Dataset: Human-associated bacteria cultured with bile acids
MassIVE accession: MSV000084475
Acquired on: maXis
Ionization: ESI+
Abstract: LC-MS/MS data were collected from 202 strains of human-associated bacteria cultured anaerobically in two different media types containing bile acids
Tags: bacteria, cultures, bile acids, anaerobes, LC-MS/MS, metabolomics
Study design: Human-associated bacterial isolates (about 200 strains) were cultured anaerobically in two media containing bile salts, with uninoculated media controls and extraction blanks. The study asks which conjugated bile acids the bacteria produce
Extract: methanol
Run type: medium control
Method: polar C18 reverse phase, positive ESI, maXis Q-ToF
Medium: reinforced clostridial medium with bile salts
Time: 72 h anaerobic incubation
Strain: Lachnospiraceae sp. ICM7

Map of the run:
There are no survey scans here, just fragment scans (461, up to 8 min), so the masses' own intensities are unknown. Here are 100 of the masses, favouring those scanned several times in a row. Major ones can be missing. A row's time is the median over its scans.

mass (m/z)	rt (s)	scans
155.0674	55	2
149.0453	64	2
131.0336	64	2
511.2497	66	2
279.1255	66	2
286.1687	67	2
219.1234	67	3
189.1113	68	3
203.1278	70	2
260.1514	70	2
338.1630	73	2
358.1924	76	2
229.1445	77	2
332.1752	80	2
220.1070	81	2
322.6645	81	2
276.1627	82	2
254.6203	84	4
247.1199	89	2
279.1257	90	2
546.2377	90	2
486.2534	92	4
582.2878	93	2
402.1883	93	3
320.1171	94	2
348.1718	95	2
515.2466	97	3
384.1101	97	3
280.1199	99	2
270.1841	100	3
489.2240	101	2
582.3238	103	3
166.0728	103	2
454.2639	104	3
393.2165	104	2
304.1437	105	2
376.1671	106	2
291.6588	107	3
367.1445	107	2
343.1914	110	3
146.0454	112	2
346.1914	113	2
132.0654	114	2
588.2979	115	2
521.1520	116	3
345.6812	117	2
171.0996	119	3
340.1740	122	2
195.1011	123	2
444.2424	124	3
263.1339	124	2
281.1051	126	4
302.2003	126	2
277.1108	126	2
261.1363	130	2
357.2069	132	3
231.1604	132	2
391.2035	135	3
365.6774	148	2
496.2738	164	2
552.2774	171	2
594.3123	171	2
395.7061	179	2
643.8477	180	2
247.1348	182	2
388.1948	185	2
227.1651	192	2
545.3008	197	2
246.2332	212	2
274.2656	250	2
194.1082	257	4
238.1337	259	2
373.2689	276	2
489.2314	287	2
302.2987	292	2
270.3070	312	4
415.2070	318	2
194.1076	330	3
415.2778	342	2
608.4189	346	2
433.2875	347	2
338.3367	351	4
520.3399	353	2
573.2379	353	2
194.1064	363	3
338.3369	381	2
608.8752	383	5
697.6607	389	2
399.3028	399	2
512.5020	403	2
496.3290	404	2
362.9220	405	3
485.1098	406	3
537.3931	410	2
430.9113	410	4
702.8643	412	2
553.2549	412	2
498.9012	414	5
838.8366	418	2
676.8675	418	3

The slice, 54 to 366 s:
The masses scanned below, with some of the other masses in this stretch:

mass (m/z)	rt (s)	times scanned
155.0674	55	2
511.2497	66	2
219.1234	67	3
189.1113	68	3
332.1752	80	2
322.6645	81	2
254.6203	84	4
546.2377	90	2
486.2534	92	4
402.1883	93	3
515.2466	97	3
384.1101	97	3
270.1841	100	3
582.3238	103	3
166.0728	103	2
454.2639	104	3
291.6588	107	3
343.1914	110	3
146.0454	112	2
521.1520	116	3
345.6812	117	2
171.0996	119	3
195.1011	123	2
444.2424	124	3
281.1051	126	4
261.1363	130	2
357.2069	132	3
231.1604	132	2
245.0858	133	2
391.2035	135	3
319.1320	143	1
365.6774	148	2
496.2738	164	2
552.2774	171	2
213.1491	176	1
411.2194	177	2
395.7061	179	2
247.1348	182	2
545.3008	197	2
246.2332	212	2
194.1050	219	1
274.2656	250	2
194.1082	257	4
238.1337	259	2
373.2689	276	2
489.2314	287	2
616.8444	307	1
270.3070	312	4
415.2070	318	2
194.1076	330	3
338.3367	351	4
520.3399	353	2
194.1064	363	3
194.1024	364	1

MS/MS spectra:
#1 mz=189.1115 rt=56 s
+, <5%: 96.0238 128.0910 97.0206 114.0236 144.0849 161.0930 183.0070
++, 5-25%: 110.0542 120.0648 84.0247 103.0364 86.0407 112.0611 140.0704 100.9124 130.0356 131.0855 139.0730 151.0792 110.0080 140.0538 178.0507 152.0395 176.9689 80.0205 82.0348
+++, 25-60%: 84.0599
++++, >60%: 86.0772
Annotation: By mass alone: 120.0648 C4H10NO3+. No formula scored well. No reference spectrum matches.

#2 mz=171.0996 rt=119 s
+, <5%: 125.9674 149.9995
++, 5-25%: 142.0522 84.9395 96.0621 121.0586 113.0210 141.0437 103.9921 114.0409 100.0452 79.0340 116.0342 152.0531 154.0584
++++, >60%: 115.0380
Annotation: Mass differences fit C4H8 to 115.0380. By mass alone: 115.0380 C5H7O3+. No formula scored well. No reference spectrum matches.

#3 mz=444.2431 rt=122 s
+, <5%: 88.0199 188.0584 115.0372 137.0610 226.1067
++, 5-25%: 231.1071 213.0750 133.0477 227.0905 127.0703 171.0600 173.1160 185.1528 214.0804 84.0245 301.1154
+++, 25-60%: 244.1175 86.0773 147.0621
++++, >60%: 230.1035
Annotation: Best ion formula, uncertain: C19H34N5O7+. A better scan would help confirm this.
Annotated peaks: 244.1175 C11H18NO5+; 227.0905 C11H15O5+; 226.1067 C11H16NO4+; 213.0750 C10H13O5+; 185.1528 C11H21O2+

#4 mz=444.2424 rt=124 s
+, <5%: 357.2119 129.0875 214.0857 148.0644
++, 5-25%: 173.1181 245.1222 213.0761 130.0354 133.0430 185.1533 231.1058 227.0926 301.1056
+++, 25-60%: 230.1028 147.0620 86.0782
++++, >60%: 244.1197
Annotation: Likely formula C19H33N5O7 ([M+H]+, ion C19H34N5O7+). A better scan would help confirm this.
Annotated peaks: 357.2119 C16H29N4O5+ (loss of C3H5NO2); 244.1197 C12H14N5O+; 214.0857 C13H12NO2+; 185.1533 C11H21O2+; 173.1181 C9H17O3+
Chance of each structure for C19H33N5O7 [M+H]+: CCC(C)C(NC(=O)C(N)CO)C(=O)N1CCCC1C(=O)NC(CCC(N)=O)C(=O)O (in silico) 6%; CC(C)CC(NC(=O)C(N)CO)C(=O)N1CCCC1C(=O)NC(CCC(N)=O)C(=O)O (in silico) 4%; none of these 90%

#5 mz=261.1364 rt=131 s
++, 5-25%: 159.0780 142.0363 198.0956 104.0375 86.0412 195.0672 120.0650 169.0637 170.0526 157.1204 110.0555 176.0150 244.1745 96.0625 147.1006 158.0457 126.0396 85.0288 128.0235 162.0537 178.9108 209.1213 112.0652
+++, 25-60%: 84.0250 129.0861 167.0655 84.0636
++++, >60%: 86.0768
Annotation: No formula scored well. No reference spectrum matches.

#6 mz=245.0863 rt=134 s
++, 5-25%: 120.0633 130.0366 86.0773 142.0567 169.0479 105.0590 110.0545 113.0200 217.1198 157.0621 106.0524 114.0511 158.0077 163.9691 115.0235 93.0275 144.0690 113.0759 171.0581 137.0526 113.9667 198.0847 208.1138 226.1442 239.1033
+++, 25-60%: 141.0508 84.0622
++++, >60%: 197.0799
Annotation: No formula scored well. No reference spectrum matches.

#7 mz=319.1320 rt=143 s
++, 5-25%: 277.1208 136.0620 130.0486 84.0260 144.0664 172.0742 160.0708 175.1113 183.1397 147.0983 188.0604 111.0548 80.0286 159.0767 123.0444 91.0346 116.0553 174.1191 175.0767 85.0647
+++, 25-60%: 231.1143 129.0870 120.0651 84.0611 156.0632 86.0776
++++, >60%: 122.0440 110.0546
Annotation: Mass differences fit C2H2O to 277.1208. By mass alone: 144.0664 C6H10NO3+, 120.0651 C4H10NO3+, 111.0548 C5H7N2O+. No formula scored well. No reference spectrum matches.

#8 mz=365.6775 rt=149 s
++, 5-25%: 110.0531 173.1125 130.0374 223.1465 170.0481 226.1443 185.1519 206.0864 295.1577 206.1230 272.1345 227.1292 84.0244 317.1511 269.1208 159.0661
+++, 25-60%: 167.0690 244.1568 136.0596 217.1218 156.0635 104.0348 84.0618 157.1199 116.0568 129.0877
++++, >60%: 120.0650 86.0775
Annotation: By mass alone: 120.0650 C4H10NO3+, 104.0348 C3H6NO3+. No formula scored well. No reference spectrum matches.

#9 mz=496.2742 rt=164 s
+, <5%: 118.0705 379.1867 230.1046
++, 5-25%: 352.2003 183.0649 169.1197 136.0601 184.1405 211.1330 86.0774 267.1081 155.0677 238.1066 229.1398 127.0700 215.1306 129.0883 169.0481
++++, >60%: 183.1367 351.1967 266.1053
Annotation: Best ion formula, uncertain: C23H38N5O7+. A better scan would help confirm this.
Annotated peaks: 379.1867 C19H27N2O6+ (loss of C4H11N3O); 266.1053 C16H14N2O2+•; 238.1066 C12H16NO4+; 230.1046 C11H12N5O+; 211.1330 C12H19O3+; 183.0649 C9H11O4+; 136.0601 C4H10NO4+

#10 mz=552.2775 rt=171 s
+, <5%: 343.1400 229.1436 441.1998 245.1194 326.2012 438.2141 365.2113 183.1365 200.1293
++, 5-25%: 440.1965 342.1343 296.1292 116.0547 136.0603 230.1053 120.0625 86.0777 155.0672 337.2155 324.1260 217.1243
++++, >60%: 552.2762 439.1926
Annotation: Likely formula C27H39N5O6 ([M+Na]+, ion C27H39N5NaO6+). A better scan would help confirm this.
Annotated peaks: 552.2762 precursor; 439.1926 C21H28N4NaO5+ (loss of C6H11NO); 365.2113 C24H29O3+ (loss of C3H10N5NaO3); 342.1343 C19H20NO5+; 324.1260 C11H19N5NaO5+; 296.1292 C18H18NO3+; 155.0672 C6H12NaO3+
Chance of each structure for C27H39N5O6 [M+Na]+: CCC(C)C(NC(=O)C1CCCN1C(=O)C(Cc1ccccc1)NC(=O)C1CCCN1C(=O)CN)C(=O)O 9%; CC(C)CC(NC(=O)C1CCCN1C(=O)C(Cc1ccccc1)NC(=O)C1CCCN1C(=O)CN)C(=O)O 4%; none of these 87%

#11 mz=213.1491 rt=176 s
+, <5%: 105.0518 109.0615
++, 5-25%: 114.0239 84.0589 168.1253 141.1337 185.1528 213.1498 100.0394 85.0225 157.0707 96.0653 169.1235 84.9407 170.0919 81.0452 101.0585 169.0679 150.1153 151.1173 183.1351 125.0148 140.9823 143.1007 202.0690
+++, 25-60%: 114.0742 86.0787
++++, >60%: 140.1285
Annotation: No formula scored well. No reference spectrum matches.

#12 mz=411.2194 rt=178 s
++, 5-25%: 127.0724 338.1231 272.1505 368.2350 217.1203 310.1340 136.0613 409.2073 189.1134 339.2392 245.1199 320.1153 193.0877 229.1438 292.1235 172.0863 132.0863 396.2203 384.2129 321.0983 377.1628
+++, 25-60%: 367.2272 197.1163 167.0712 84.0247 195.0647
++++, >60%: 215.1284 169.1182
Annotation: Likely formula C23H27FN4O2 ([M+H]+, ion C23H28FN4O2+).

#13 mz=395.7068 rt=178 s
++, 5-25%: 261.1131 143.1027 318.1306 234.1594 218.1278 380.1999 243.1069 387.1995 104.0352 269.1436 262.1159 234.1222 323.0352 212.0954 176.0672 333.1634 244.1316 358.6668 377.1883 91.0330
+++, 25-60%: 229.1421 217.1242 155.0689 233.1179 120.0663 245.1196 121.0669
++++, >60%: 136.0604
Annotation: By mass alone: 120.0663 C4H10NO3+. No formula scored well. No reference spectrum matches.

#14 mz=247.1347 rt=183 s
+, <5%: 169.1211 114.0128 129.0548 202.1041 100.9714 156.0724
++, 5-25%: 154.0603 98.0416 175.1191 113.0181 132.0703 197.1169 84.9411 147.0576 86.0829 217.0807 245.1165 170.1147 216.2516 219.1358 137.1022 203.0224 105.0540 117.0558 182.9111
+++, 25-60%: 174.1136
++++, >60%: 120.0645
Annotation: By mass alone: 120.0645 C4H10NO3+, 105.0540 C4H9O3+. No formula scored well. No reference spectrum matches.

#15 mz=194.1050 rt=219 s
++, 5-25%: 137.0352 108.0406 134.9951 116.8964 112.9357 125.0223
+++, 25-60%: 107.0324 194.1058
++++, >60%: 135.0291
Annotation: Likely formula C8H11N5O ([M+H]+, ion C8H12N5O+). A better scan would help confirm this.
Annotated peaks: 194.1058 precursor; 135.0291 C5H3N4O+ (loss of C3H9N)

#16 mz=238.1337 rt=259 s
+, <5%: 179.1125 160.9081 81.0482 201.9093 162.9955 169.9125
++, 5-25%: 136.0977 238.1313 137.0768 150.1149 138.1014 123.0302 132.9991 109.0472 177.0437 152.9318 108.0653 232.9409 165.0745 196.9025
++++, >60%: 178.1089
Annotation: No formula scored well. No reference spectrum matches.

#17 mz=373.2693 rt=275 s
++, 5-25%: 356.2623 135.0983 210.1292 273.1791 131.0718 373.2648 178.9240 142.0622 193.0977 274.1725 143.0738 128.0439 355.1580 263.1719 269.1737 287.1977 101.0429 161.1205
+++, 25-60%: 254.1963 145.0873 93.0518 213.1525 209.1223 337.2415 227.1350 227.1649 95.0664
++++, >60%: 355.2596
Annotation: Best ion formula, uncertain: C19H37N2O5+.

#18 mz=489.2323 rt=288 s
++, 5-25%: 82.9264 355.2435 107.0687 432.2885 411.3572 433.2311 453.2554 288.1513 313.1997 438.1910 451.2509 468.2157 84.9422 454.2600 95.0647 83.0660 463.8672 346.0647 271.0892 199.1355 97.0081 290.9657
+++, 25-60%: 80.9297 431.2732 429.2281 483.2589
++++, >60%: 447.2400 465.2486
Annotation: Mass differences fit HCl to 453.2554, C6H8O6 to 313.1997. No formula scored well. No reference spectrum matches.

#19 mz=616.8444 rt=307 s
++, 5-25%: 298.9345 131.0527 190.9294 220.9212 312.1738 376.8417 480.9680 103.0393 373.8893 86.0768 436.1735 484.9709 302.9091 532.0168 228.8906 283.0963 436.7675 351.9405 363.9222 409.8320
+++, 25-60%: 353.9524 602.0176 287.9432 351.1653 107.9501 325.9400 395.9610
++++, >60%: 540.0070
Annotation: Likely inorganic or metal-containing ion.

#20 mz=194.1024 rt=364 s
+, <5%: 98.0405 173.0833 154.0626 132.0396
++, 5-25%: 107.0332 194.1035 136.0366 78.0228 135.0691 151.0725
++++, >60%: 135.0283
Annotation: Mass differences fit C3H9N to 135.0283. By mass alone: 107.0332 C3H7O4+. No formula scored well. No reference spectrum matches.

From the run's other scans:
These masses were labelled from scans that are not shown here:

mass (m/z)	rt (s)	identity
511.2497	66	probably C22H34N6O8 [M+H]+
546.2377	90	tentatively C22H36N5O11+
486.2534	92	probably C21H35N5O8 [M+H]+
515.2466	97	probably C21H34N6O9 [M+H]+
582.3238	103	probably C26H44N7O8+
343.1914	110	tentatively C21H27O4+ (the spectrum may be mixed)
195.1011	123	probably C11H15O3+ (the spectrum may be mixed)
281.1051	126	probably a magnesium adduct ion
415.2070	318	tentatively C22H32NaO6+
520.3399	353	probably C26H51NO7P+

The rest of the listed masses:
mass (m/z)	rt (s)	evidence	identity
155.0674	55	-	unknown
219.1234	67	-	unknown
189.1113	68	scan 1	unknown
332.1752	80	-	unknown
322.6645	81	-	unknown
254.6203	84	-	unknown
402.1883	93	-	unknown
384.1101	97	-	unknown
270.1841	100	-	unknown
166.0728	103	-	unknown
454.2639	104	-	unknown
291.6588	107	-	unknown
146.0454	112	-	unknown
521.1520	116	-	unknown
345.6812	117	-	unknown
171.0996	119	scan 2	unknown
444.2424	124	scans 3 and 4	probably C19H33N5O7 [M+H]+
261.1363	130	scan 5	unknown
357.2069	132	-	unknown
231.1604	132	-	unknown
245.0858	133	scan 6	unknown
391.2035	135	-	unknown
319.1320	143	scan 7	unknown
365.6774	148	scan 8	unknown
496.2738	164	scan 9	tentatively C23H38N5O7+
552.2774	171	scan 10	probably C27H39N5O6 [M+Na]+
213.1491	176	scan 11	unknown
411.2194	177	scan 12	probably C23H27FN4O2 [M+H]+
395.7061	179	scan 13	unknown
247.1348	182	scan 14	unknown
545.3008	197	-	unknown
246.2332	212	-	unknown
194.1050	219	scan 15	probably C8H11N5O [M+H]+
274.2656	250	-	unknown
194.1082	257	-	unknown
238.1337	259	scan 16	unknown
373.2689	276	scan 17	tentatively C19H37N2O5+
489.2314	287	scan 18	unknown
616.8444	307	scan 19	probably an inorganic or metal-containing ion
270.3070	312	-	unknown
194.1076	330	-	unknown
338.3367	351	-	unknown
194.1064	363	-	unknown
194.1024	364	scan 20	unknown